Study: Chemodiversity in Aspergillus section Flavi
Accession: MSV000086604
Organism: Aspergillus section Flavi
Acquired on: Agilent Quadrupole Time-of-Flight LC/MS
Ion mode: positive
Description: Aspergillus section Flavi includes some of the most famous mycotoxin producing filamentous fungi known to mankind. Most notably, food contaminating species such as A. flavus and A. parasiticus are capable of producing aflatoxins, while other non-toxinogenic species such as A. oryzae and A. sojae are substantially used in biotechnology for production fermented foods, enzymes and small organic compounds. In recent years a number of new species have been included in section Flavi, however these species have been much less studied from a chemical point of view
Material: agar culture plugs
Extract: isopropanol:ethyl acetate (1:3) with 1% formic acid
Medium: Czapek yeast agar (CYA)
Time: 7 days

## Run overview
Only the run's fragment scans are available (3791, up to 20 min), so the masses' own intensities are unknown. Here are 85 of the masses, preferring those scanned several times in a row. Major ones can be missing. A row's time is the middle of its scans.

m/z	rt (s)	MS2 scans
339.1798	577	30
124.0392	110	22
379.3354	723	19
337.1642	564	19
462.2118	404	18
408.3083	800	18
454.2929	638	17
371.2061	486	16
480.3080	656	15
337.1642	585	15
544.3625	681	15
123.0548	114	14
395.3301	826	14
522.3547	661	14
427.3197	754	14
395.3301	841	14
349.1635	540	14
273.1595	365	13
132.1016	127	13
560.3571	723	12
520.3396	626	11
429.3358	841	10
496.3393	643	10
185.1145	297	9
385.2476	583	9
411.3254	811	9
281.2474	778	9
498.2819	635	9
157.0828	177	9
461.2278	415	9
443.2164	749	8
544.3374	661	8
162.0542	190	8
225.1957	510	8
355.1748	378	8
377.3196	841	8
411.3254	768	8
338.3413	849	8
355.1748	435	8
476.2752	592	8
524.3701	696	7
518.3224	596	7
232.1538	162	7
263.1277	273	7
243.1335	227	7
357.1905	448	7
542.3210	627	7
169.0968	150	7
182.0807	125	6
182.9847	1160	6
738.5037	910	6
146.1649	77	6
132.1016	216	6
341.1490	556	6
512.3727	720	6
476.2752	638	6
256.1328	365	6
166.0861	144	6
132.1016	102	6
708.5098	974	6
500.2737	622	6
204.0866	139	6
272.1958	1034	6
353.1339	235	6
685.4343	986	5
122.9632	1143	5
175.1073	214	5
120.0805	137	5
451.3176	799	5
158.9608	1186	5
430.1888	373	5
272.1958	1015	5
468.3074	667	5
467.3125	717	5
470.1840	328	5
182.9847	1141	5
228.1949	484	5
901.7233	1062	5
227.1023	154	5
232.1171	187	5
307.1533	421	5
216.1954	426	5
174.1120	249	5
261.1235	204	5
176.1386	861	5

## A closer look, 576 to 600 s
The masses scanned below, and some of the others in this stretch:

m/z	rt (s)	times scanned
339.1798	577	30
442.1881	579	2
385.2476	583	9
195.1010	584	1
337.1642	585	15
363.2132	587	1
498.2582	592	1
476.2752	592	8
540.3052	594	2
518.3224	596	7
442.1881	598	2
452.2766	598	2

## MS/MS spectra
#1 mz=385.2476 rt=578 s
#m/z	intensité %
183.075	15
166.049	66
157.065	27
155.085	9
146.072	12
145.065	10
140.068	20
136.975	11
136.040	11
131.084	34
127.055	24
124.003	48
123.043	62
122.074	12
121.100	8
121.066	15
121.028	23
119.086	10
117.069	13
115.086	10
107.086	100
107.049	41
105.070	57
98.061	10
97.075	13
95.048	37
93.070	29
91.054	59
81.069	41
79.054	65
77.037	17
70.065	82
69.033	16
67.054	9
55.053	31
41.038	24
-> Tentative composition C23H33N2O3+. A better scan would help confirm this.
Peak formulas, by exact mass: 41.038: C3H5+ | 55.053: C4H7+ | 67.054: C5H7+ | 69.033: C4H5O+ | 70.065: C4H8N+ | 79.054: C6H7+ | 81.069: C6H9+ | 91.054: C7H7+ | 93.070: C7H9+ | 97.075: C5H9N2+ | 98.061: C5H8NO+ | 105.070: C8H9+ | 107.049: C7H7O+ | 107.086: C8H11+ | 115.086: C5H11N2O+ | 117.069: C9H9+ | 121.028: C7H5O2+ | 123.043: C7H7O2+ | 131.084: C10H11+ | 145.065: C10H9O+ | 146.072: C10H10O+• | 155.085: C12H11+ | 157.065: C11H9O+ | 166.049: C8H8NO3+

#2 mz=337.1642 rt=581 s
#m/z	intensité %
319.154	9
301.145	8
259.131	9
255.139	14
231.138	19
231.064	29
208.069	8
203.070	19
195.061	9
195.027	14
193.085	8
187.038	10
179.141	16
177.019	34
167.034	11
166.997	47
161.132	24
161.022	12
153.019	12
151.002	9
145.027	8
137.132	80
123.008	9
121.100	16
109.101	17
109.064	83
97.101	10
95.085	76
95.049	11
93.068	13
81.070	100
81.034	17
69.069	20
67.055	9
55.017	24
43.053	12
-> C18H25O6+; most likely C18H24O6 as [M+H]+. No structure assigned.
Peak formulas, by exact mass: 43.053: C3H7+ | 55.017: C3H3O+ | 67.055: C5H7+ | 69.069: C5H9+ | 81.034: C5H5O+ | 81.070: C6H9+ | 95.049: C6H7O+ | 95.085: C7H11+ | 97.101: C7H13+ | 109.064: C7H9O+ | 109.101: C8H13+ | 137.132: C10H17+ | 145.027: C9H5O2+ | 161.022: C9H5O3+ | 161.132: C12H17+ | 167.034: C8H7O4+ | 193.085: C11H13O3+ | 195.027: C9H7O5+ | 203.070: C12H11O3+ | 231.138: C15H19O2+ | 259.131: C16H19O3+ | 319.154: C18H23O5+

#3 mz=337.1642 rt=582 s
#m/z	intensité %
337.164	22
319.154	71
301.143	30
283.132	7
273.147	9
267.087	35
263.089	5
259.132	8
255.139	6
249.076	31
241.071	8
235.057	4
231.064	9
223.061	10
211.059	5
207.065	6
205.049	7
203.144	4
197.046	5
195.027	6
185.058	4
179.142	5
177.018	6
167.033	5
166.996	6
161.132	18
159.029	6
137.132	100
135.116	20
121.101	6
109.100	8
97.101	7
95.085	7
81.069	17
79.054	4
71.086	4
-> C18H25O6+; most likely C18H24O6 as [M+H]+. No structure assigned.
Peak formulas, by exact mass: 71.086: C5H11+ | 79.054: C6H7+ | 81.069: C6H9+ | 95.085: C7H11+ | 97.101: C7H13+ | 109.100: C8H13+ | 121.101: C9H13+ | 135.116: C10H15+ | 137.132: C10H17+ | 159.029: C6H7O5+ | 161.132: C12H17+ | 167.033: C8H7O4+ | 177.018: C9H5O4+ | 179.142: C12H19O+ | 195.027: C9H7O5+ | 205.049: C11H9O4+ | 207.065: C11H11O4+ | 211.059: C10H11O5+ | 249.076: C13H13O5+ | 259.132: C16H19O3+ | 267.087: C13H15O6+ | 273.147: C17H21O3+ | 283.132: C18H19O3+ | 301.143: C18H21O4+ | 319.154: C18H23O5+ | 337.164: C18H25O6+ (precursor)

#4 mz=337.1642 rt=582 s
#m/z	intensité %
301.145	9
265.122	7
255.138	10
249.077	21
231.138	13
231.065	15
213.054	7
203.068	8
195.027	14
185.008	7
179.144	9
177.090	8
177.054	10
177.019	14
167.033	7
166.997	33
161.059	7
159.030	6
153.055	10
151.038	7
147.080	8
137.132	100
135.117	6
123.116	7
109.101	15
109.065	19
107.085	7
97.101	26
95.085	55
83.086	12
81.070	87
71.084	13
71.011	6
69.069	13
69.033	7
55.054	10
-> C18H25O6+; most likely C18H24O6 as [M+H]+. No structure assigned.
Peak formulas, by exact mass: 55.054: C4H7+ | 69.033: C4H5O+ | 69.069: C5H9+ | 71.084: C5H11+ | 81.070: C6H9+ | 83.086: C6H11+ | 95.085: C7H11+ | 97.101: C7H13+ | 107.085: C8H11+ | 109.065: C7H9O+ | 109.101: C8H13+ | 123.116: C9H15+ | 135.117: C10H15+ | 137.132: C10H17+ | 147.080: C10H11O+ | 151.038: C8H7O3+ | 153.055: C8H9O3+ | 161.059: C10H9O2+ | 167.033: C8H7O4+ | 177.054: C10H9O3+ | 177.090: C11H13O2+ | 185.008: C7H5O6+ | 195.027: C9H7O5+ | 231.138: C15H19O2+ | 265.122: C18H17O2+

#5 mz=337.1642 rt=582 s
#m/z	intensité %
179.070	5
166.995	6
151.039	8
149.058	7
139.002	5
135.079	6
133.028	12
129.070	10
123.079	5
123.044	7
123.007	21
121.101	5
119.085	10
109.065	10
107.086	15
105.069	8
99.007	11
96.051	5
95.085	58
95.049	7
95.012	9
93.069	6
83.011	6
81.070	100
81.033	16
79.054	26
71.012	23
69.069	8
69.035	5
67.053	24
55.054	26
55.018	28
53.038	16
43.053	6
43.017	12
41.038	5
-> Tentative composition C18H25O6+.
Peak formulas, by exact mass: 41.038: C3H5+ | 43.017: C2H3O+ | 53.038: C4H5+ | 55.018: C3H3O+ | 55.054: C4H7+ | 67.053: C5H7+ | 69.069: C5H9+ | 71.012: C3H3O2+ | 79.054: C6H7+ | 81.033: C5H5O+ | 81.070: C6H9+ | 93.069: C7H9+ | 95.012: C5H3O2+ | 95.049: C6H7O+ | 95.085: C7H11+ | 99.007: C4H3O3+ | 105.069: C8H9+ | 109.065: C7H9O+ | 119.085: C9H11+ | 121.101: C9H13+ | 123.044: C7H7O2+ | 123.079: C8H11O+ | 129.070: C10H9+ | 133.028: C8H5O2+ | 151.039: C8H7O3+ | 179.070: C10H11O3+

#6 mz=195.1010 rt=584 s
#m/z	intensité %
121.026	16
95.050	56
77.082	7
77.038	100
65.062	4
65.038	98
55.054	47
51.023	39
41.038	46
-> C11H15O3+; most likely C11H14O3 as [M+H]+. No structure assigned.
Structure candidates for C11H14O3 [M+H]+, most likely first: Butyl paraben, CCCCOC(=O)c1ccc(O)cc1 (0.35) | Ethyl 4-ethoxybenzoate, CCOC(=O)c1ccc(OCC)cc1 (0.18) | 4-Butoxybenzoic acid, CCCCOc1ccc(C(=O)O)cc1 (0.09) | none of these (0.38)
Peak formulas, by exact mass: 41.038: C3H5+ | 51.023: C4H3+ | 55.054: C4H7+ | 65.038: C5H5+ | 77.038: C6H5+

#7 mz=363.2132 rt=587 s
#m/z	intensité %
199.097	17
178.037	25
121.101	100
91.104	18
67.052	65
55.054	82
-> Formula candidates: C19H32NaO5+, score 0.10. Low-mass fragments fit 121.101 C9H13+, 55.054 C4H7+.

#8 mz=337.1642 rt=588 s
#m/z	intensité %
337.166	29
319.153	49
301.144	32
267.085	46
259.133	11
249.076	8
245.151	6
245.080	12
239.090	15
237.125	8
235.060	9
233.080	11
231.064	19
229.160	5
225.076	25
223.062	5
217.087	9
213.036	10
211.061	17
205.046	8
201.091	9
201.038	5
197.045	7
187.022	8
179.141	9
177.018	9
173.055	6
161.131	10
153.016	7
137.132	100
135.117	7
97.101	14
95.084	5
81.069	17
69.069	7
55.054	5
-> C18H25O6+; most likely C18H24O6 as [M+H]+. No structure assigned.
Peak formulas, by exact mass: 55.054: C4H7+ | 81.069: C6H9+ | 95.084: C7H11+ | 97.101: C7H13+ | 135.117: C10H15+ | 137.132: C10H17+ | 161.131: C12H17+ | 177.018: C9H5O4+ | 187.022: C7H7O6+ | 201.091: C13H13O2+ | 225.076: C11H13O5+ | 233.080: C13H13O4+ | 235.060: C12H11O5+ | 239.090: C12H15O5+ | 249.076: C13H13O5+ | 267.085: C13H15O6+ | 319.153: C18H23O5+ | 337.166: C18H25O6+ (precursor)

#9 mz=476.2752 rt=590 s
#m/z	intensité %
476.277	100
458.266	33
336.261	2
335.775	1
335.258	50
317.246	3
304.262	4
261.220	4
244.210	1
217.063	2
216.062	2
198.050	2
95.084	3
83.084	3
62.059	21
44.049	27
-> Lipid: LPE 18:3 (C23H42NO7P, [M+H]+).
Peak formulas, by exact mass: 44.049: C2H6N+ | 62.059: C2H8NO+ | 95.084: C7H11+ | 217.063: C9H14O4P+ | 261.220: C18H29O+ | 304.262: C20H34NO+ | 317.246: C21H33O2+ | 335.258: C21H35O3+ | 458.266: C23H41NO6P+ | 476.277: C23H43NO7P+ (precursor)

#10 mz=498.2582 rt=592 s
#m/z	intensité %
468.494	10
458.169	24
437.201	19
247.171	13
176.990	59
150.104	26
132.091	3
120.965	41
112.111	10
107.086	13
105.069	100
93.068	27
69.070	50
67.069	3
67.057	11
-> Elutes with scan 9, and the two masses fit one molecule, C23H42NO7P, as [M+H]+ there and [M+Na]+ here. The ion is then C23H42NNaO7P+.

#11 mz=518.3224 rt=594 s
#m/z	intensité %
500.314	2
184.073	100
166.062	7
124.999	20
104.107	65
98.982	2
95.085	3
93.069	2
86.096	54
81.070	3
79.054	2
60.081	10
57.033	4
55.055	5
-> Fragments are those of a lysophosphatidylcholine. Mass fits LPC 18:3, C26H48NO7P, as [M+H]+.
Peak formulas, by exact mass: 55.055: C4H7+ | 60.081: C3H10N+ | 86.096: C5H12N+ | 104.107: C5H14NO+ | 124.999: C2H6O4P+ | 166.062: C5H13NO3P+ | 184.073: C5H15NO4P+

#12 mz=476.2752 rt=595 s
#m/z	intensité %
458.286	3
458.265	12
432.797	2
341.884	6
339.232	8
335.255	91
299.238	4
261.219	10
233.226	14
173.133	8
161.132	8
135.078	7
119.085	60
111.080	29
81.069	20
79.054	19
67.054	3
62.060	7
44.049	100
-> [M+H]+ of LPE 18:3, C23H42NO7P (rule-based lipid annotation).
Peak formulas, by exact mass: 44.049: C2H6N+ | 62.060: C2H8NO+ | 79.054: C6H7+ | 81.069: C6H9+ | 111.080: C7H11O+ | 119.085: C9H11+ | 161.132: C12H17+ | 173.133: C13H17+ | 233.226: C17H29+ | 458.265: C23H41NO6P+

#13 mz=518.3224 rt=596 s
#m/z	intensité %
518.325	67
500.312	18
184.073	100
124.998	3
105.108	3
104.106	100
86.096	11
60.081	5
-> Lipid: LPC 18:3 (C26H48NO7P, [M+H]+).
Peak formulas, by exact mass: 60.081: C3H10N+ | 86.096: C5H12N+ | 104.106: C5H14NO+ | 184.073: C5H15NO4P+ | 500.312: C26H47NO6P+ | 518.325: C26H49NO7P+ (precursor)

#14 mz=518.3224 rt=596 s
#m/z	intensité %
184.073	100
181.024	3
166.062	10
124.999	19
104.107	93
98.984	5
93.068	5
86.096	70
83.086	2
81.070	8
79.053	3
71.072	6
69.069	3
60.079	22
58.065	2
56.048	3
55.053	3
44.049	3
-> LPC 18:3, C26H48NO7P, [M+H]+; lysophosphatidylcholine by its class-specific fragments.
Peak formulas, by exact mass: 81.070: C6H9+ | 86.096: C5H12N+ | 98.984: H4O4P+ | 104.107: C5H14NO+ | 124.999: C2H6O4P+ | 166.062: C5H13NO3P+ | 184.073: C5H15NO4P+

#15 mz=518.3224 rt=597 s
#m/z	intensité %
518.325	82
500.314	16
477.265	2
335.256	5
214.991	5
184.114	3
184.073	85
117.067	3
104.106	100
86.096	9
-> Lipid: LPC 18:3 (C26H48NO7P, [M+H]+).
Peak formulas, by exact mass: 86.096: C5H12N+ | 104.106: C5H14NO+ | 184.073: C5H15NO4P+ | 335.256: C21H35O3+ | 500.314: C26H47NO6P+ | 518.325: C26H49NO7P+ (precursor)

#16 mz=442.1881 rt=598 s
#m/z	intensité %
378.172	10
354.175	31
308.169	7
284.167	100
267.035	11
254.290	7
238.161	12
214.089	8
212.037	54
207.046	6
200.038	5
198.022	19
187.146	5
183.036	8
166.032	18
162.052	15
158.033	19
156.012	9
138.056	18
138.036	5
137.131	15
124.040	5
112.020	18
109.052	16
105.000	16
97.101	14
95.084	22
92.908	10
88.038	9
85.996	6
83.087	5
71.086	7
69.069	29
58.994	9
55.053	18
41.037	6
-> Precursor loses CH2O2 + H2O to 378.172. Low-mass fragments fit 97.101 C7H13+, 69.069 C5H9+, 55.053 C4H7+.

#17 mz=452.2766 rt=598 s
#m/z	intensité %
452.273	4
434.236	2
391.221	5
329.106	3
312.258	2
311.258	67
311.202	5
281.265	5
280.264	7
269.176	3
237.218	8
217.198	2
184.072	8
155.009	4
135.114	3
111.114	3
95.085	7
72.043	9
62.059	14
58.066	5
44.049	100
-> Composition C21H43NO7P+; not identified further.
Peak formulas, by exact mass: 44.049: C2H6N+ | 58.066: C3H8N+ | 95.085: C7H11+ | 184.072: C5H15NO4P+ | 280.264: C18H34NO+ | 311.258: C19H35O3+ | 452.273: C21H43NO7P+ (precursor)

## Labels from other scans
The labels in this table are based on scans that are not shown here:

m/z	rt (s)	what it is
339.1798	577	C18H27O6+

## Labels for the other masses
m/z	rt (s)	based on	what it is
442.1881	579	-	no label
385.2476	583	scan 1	tentatively C23H33N2O3+
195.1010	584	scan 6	probably C11H14O3 [M+H]+
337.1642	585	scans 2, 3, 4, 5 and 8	probably C18H24O6 [M+H]+
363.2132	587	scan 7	no label
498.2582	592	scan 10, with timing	probably [M+Na]+ of the molecule that gives 476.2752 (LPE 18:3)
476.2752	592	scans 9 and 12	LPE 18:3, C23H42NO7P [M+H]+
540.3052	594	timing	probably [M+Na]+ of the molecule that gives 518.3224 (LPC 18:3)
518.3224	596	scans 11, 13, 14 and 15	LPC 18:3, C26H48NO7P [M+H]+
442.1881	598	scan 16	no label
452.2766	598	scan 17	C21H43NO7P+

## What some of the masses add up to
- At 592 s, 2 masses probably come from one molecule, LPE 18:3 (C23H42NO7P): 476.2752 [M+H]+ and 498.2582 [M+Na]+.
- At 596 s, 2 masses probably come from one molecule, LPC 18:3 (C26H48NO7P): 518.3224 [M+H]+ and 540.3052 [M+Na]+.